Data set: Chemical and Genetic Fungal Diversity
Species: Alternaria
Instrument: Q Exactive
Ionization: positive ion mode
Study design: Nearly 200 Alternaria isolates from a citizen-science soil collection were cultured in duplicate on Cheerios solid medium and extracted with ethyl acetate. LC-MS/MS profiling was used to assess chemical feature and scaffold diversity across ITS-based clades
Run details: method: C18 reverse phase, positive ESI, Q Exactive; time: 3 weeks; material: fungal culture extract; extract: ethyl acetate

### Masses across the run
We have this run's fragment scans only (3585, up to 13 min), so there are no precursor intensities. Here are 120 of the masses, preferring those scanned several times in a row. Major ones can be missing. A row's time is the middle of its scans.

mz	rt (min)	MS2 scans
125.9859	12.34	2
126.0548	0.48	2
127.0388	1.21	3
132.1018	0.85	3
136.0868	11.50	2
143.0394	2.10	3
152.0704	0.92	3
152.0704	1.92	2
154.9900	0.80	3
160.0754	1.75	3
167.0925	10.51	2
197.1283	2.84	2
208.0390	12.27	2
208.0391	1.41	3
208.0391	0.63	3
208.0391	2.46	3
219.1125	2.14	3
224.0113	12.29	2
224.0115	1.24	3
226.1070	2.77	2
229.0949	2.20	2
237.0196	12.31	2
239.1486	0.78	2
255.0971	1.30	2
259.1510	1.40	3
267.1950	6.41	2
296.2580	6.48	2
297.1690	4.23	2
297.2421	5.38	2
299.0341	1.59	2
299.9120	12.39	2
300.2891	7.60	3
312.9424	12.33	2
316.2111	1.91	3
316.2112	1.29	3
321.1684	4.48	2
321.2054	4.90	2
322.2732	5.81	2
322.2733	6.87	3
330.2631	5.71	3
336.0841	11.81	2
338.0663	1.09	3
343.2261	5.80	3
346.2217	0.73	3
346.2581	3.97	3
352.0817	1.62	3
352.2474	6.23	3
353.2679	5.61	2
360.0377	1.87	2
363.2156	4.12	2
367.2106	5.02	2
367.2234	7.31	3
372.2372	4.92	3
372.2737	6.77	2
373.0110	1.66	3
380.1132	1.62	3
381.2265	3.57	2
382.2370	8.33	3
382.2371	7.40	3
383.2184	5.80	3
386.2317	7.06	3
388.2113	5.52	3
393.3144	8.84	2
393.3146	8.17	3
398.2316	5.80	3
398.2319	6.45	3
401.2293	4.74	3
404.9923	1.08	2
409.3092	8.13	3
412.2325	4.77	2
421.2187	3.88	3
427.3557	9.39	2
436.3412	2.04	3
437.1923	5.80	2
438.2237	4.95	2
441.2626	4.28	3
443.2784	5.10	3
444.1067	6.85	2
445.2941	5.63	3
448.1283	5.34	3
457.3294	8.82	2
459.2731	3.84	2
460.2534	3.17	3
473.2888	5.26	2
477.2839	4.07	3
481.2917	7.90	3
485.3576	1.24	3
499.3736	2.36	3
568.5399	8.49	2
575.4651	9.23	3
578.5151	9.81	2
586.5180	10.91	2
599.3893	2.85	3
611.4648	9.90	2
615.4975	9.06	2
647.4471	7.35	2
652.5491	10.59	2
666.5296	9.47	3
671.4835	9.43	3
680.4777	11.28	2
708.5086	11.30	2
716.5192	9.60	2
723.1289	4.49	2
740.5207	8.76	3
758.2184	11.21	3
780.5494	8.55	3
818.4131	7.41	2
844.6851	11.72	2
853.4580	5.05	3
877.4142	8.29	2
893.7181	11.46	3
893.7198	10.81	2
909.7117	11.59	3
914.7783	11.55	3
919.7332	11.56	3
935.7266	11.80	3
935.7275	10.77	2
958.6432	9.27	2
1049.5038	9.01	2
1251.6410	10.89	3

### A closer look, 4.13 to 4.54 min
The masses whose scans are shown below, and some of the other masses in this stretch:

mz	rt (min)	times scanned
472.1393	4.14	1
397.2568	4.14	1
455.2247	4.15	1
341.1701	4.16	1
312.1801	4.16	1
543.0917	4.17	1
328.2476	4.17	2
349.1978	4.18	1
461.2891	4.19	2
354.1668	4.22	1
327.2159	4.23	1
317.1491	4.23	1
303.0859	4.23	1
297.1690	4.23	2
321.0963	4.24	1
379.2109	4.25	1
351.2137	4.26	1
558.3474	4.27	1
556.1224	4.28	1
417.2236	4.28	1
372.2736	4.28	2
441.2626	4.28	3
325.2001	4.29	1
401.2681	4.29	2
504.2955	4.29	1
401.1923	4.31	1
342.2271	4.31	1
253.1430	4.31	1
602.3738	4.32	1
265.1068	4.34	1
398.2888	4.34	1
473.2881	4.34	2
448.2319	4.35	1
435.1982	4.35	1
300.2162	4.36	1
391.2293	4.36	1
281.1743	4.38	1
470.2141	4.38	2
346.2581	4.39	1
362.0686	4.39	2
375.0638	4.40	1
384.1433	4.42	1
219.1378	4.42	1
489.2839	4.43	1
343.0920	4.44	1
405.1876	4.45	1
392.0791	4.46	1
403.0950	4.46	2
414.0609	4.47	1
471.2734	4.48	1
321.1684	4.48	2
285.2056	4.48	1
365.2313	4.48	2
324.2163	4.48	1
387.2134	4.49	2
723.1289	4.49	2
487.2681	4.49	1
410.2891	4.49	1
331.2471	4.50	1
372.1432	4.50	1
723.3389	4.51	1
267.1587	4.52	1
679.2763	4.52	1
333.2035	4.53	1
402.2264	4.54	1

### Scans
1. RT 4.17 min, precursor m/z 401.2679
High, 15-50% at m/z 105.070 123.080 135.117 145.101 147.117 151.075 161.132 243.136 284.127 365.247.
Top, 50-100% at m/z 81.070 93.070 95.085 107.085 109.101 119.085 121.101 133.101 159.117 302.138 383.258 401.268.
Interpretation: Fragments: 133.101 C10H13+, 95.085 C7H11+. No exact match. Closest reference: terpestacin, CC1=CCC2(C)C(=O)C(=O)C(=C(C)CO)C2CCC(C)C(O)CCC(C)=CCC1 ([M+H]+ 403.2843), shifted by -2.0157 (-H2). 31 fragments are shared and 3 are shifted. That gives C25H36O4 ([M+H]+). The link is tentative.

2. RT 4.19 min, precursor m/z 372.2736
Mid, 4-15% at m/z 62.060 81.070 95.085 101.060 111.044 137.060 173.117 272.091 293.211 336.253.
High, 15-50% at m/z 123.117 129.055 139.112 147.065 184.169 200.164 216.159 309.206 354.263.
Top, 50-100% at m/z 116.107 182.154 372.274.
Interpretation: Peaks explained: 354.263 C20H36NO4+, 200.164 C11H22NO2+, 182.154 C11H20NO+, 116.107 C6H14NO+. C20H38NO5+; most likely C20H37NO5 as [M+H]+. No structure assigned.

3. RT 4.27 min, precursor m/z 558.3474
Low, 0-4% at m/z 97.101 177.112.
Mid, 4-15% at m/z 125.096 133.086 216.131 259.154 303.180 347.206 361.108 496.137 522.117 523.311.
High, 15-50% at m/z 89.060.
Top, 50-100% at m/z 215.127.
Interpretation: C25H52NO12+; most likely C25H48O12 as [M+NH4]+. No structure assigned.
Structure candidates for C25H48O12 [M+NH4]+, most likely first: O=C(O)CCCCCCCC(=O)OCCOCCOCCOCCOCCOCCOCCOCCO (in silico) (0.13) | O=C(CCCCCCCC(=O)OCCOCCOCCOCCO)OCCOCCOCCOCCO (in silico) (0.09) | something else (0.78)

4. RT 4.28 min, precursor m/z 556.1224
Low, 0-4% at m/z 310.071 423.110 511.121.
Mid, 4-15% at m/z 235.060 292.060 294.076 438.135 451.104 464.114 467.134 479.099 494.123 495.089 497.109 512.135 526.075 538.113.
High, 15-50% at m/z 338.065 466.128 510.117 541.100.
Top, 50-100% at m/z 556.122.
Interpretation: C30H22NO10+; most likely C30H21NO10 as [M+H]+. No structure assigned.

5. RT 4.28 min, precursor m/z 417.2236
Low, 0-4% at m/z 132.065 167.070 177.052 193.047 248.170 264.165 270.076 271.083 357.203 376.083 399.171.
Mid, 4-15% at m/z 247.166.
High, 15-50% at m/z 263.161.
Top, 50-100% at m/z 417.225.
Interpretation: C22H34NaO6+; most likely C22H34O6 as [M+Na]+. No structure assigned. Class: Prenol lipids.
Structure candidates for C22H34O6 [M+Na]+, most likely first: Guignardone W, COC1CC(O)C2=C(CC3C(C(C)=CCC(O)C(C)(C)O)CCC3(C)O2)C1=O (0.15) | something else (0.85)

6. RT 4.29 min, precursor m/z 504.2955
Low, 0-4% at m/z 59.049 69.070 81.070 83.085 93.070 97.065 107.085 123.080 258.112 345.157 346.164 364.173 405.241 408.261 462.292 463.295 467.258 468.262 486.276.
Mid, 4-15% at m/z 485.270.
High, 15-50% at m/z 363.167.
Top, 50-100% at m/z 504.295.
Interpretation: Fragments with one fitting formula: 123.080 C8H11O+, 107.085 C8H11+, 97.065 C6H9O+, 83.085 C6H11+, 69.070 C5H9+. Ranked ion formulas (unconfirmed): C28H42NO7+, score 0.17. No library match.

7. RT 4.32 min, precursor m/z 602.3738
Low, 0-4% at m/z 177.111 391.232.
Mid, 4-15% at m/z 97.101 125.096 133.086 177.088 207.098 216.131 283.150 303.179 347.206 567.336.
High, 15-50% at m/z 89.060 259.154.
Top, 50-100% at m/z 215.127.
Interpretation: Fragment formulas: 259.154 C13H23O5+, 215.127 C11H19O4+, 89.060 C4H9O2+. C27H56NO13+; most likely C27H52O13 as [M+NH4]+. No structure assigned.
Structure candidates for C27H52O13 [M+NH4]+, most likely first: O=C(O)CCCCCCCC(=O)OCCOCCOCCOCCOCCOCCOCCOCCOCCO (in silico) (0.15) | O=C(CCCCCCCC(=O)OCCOCCOCCOCCOCCO)OCCOCCOCCOCCO (in silico) (0.07) | something else (0.78)

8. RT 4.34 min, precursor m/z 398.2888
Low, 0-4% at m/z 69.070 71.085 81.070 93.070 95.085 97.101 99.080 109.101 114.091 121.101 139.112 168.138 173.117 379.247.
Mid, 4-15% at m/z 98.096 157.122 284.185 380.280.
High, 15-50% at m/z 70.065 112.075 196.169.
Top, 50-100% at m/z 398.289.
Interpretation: Best ion formula, uncertain: C22H40NO5+.

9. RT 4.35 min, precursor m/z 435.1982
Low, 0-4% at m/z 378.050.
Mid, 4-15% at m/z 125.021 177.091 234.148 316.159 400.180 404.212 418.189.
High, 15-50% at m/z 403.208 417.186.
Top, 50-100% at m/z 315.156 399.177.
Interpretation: C21H32NaO8+; most likely C21H32O8 as [M+Na]+. No structure assigned.

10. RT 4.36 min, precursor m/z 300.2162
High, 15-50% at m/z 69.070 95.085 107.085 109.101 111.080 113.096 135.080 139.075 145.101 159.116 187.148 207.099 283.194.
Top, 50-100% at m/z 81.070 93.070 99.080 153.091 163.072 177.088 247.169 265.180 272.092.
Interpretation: C16H30NO4+; most likely C16H26O4 as [M+NH4]+. No structure assigned.

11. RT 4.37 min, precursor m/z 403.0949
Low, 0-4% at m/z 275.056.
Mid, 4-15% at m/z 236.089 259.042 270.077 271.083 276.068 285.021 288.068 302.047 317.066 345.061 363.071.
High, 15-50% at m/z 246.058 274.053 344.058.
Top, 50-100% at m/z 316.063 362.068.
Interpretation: Reads as iron adduct ion (FeC18H23N2O5+).

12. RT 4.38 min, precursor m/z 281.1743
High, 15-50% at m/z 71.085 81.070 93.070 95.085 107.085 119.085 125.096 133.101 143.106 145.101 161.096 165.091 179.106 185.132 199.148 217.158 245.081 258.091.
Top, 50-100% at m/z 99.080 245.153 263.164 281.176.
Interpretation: Peaks explained: 263.164 C16H23O3+, 245.153 C16H21O2+, 99.080 C6H11O+. The ion is C16H25O4+.

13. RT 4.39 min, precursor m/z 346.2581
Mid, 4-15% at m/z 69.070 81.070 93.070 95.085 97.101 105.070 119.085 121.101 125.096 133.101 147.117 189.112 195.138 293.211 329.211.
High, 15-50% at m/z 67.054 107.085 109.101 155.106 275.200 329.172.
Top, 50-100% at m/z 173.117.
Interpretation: C18H36NO5+; most likely C18H32O5 as [M+NH4]+. No structure assigned. Class: Fatty Acyls.

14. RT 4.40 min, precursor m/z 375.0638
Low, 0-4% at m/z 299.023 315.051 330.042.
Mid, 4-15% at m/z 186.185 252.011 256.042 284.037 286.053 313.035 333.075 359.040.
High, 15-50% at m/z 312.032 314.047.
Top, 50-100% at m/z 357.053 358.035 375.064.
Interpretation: C17H15N2O6S+; most likely C17H14N2O6S as [M+H]+. No structure assigned.

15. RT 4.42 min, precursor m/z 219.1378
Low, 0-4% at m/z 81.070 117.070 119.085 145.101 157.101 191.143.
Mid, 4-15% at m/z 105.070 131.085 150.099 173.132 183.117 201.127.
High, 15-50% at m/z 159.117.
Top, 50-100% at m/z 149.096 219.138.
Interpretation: Fragments: 201.127 C14H17O+, 173.132 C13H17+, 159.117 C12H15+, 149.096 C10H13O+. The ion is C14H19O2+.

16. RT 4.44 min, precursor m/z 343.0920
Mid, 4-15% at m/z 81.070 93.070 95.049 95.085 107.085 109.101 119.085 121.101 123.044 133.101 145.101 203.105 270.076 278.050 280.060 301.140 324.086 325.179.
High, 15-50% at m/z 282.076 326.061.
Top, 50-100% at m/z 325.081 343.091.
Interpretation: Fragments: 325.081 C17H13N2O5+, 282.076 C16H12NO4+, 280.060 C16H10NO4+, 81.070 C6H9+. Best ion formula, uncertain: C17H15N2O6+.

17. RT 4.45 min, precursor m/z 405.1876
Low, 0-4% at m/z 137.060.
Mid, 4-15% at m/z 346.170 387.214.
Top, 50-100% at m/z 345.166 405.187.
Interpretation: C20H30NaO7+; most likely C20H30O7 as [M+Na]+. No structure assigned.
Structure candidates for C20H30O7 [M+Na]+, most likely first: CC(=O)OCC1(C)C(OC(C)=O)CCC2(C)C(CCC(=O)O)C(=O)CCC12 (0.05) | COC1C=C(C)CC(O)C2(O)C(CC2(C)COC(C)=O)C(COC(C)=O)=C1 (0.04) | CC(=O)OCC12CCC(C)=CC1OC1C(O)C(OC(C)=O)C2(C)C1(C)CO (0.04) | something else (0.87)

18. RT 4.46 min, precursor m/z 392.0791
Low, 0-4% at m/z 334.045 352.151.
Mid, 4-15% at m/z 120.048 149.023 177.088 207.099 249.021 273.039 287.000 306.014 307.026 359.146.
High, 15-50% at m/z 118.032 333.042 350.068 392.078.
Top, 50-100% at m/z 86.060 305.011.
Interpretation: Precursor loses C2H2O to 350.068. C18H18NO7S+; most likely C18H17NO7S as [M+H]+. No structure assigned.

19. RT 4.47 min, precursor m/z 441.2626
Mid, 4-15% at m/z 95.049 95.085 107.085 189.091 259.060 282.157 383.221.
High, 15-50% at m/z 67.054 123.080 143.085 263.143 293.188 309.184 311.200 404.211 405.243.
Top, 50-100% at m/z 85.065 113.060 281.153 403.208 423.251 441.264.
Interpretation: The ion is C27H37O5+.

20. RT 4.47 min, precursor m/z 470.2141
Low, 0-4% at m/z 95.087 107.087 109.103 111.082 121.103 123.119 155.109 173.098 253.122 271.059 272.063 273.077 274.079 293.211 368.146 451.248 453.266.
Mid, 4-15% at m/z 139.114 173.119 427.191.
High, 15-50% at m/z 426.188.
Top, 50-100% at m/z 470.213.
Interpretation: Fragment formulas: 426.188 C22H29NNaO6+, 368.146 C19H23NNaO5+, 293.211 C18H29O3+. Best ion formula, uncertain: C24H33NNaO7+.

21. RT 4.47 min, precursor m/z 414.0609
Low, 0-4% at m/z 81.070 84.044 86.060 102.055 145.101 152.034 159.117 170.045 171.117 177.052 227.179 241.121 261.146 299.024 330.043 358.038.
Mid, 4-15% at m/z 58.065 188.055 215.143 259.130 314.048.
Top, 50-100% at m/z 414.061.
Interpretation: Appears at about the same time as scan 18, and the two masses fit one molecule, C18H17NO7S, as [M+H]+ there and [M+Na]+ here. The ion is then C18H17NNaO7S+.

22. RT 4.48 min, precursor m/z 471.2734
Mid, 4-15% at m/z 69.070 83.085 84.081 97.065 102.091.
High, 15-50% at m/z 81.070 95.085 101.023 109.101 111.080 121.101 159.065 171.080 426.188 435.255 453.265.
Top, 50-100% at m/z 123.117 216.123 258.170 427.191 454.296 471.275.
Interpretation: Fragments with one fitting formula: 123.117 C9H15+, 111.080 C7H11O+, 101.023 C4H5O3+, 95.085 C7H11+, 81.070 C6H9+. Formula: undetermined. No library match.

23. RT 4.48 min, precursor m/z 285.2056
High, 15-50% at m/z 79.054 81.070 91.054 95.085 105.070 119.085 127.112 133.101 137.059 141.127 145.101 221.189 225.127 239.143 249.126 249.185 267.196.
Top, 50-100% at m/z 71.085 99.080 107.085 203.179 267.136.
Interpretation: Precursor loses H2O to 267.196, 2 H2O to 249.185, CH2O2 + H2O to 221.189. C16H29O4+; most likely C16H28O4 as [M+H]+. No structure assigned.

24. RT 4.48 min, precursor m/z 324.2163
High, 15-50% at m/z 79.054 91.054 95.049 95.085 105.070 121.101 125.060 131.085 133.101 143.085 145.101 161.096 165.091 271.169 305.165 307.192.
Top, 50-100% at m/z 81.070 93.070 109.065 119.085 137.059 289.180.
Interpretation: The ion is C18H30NO4+.

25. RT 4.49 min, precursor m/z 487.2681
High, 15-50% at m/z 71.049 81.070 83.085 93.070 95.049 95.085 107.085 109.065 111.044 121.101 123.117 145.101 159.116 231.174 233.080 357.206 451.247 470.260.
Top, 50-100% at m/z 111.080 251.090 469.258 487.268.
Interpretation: The ion is C28H39O7+.

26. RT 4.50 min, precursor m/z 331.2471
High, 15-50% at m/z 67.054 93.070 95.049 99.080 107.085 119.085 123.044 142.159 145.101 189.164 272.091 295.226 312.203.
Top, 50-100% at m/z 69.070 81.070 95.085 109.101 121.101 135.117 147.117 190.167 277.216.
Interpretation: Precursor loses 2 H2O to 295.226, 3 H2O to 277.216. Best ion formula, uncertain: C18H35O5+.

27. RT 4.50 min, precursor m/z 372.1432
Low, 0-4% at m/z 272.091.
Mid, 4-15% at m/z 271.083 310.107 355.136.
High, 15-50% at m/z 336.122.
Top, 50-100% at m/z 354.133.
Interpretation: C20H22NO6+; most likely C20H21NO6 as [M+H]+. No structure assigned.

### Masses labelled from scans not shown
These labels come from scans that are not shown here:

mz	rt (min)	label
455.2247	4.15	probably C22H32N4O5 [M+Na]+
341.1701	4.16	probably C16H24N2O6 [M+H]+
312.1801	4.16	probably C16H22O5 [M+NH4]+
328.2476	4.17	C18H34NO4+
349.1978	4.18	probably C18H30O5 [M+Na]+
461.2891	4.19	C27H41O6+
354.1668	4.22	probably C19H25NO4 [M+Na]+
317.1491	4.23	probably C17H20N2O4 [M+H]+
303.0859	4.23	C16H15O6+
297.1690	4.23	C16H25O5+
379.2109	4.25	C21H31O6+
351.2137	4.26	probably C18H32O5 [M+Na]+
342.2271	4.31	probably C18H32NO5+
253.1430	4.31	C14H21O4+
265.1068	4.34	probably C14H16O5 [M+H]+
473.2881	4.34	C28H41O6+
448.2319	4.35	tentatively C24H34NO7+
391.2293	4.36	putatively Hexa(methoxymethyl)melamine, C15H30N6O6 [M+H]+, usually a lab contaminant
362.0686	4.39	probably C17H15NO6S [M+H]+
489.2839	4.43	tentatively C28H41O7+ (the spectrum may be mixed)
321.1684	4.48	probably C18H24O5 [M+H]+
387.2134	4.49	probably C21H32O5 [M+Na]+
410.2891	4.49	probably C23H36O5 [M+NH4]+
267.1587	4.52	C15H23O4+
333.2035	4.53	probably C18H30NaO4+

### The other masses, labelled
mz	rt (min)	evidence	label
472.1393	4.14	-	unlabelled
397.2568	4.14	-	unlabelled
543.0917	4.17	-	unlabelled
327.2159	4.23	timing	probably [M+H]+ of the molecule that gives 349.1978 (C18H30O5)
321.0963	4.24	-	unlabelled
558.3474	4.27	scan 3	probably C25H48O12 [M+NH4]+
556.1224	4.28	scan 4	probably C30H21NO10 [M+H]+
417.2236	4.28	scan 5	probably C22H34O6 [M+Na]+
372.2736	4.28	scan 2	probably C20H37NO5 [M+H]+
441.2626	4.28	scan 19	C27H37O5+
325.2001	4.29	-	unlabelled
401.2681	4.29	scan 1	probably C25H36O4 [M+H]+
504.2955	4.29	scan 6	unlabelled
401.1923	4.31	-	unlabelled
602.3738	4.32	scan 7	probably C27H52O13 [M+NH4]+
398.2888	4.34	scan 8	tentatively C22H40NO5+
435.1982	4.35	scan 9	probably C21H32O8 [M+Na]+
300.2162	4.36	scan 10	probably C16H26O4 [M+NH4]+
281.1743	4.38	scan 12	C16H25O4+
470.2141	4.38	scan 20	tentatively C24H33NNaO7+
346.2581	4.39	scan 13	probably C18H32O5 [M+NH4]+
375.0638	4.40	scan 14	probably C17H14N2O6S [M+H]+
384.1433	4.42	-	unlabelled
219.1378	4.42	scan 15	C14H19O2+
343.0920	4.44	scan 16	tentatively C17H15N2O6+
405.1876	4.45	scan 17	probably C20H30O7 [M+Na]+
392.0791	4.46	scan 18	probably C18H17NO7S [M+H]+
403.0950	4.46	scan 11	probably an iron adduct ion
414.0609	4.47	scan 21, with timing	probably [M+Na]+ of the molecule that gives 392.0791 (C18H17NO7S)
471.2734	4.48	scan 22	unlabelled
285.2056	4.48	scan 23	probably C16H28O4 [M+H]+
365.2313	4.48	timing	probably [M+H]+ of the molecule that gives 387.2134 (C21H32O5)
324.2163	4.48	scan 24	C18H30NO4+
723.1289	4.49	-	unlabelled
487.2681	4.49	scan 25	C28H39O7+
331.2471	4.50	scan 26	tentatively C18H35O5+
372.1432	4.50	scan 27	probably C20H21NO6 [M+H]+
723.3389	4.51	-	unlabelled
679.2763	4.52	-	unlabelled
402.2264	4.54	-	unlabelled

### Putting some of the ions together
- At 4.18 min, 2 masses probably come from one molecule, C18H30O5: 349.1978 [M+Na]+ and 327.2159 [M+H]+.
- At 4.46 min, 2 masses probably come from one molecule, C18H17NO7S: 392.0791 [M+H]+ and 414.0609 [M+Na]+.
- At 4.49 min, 2 masses probably come from one molecule, C21H32O5: 387.2134 [M+Na]+ and 365.2313 [M+H]+.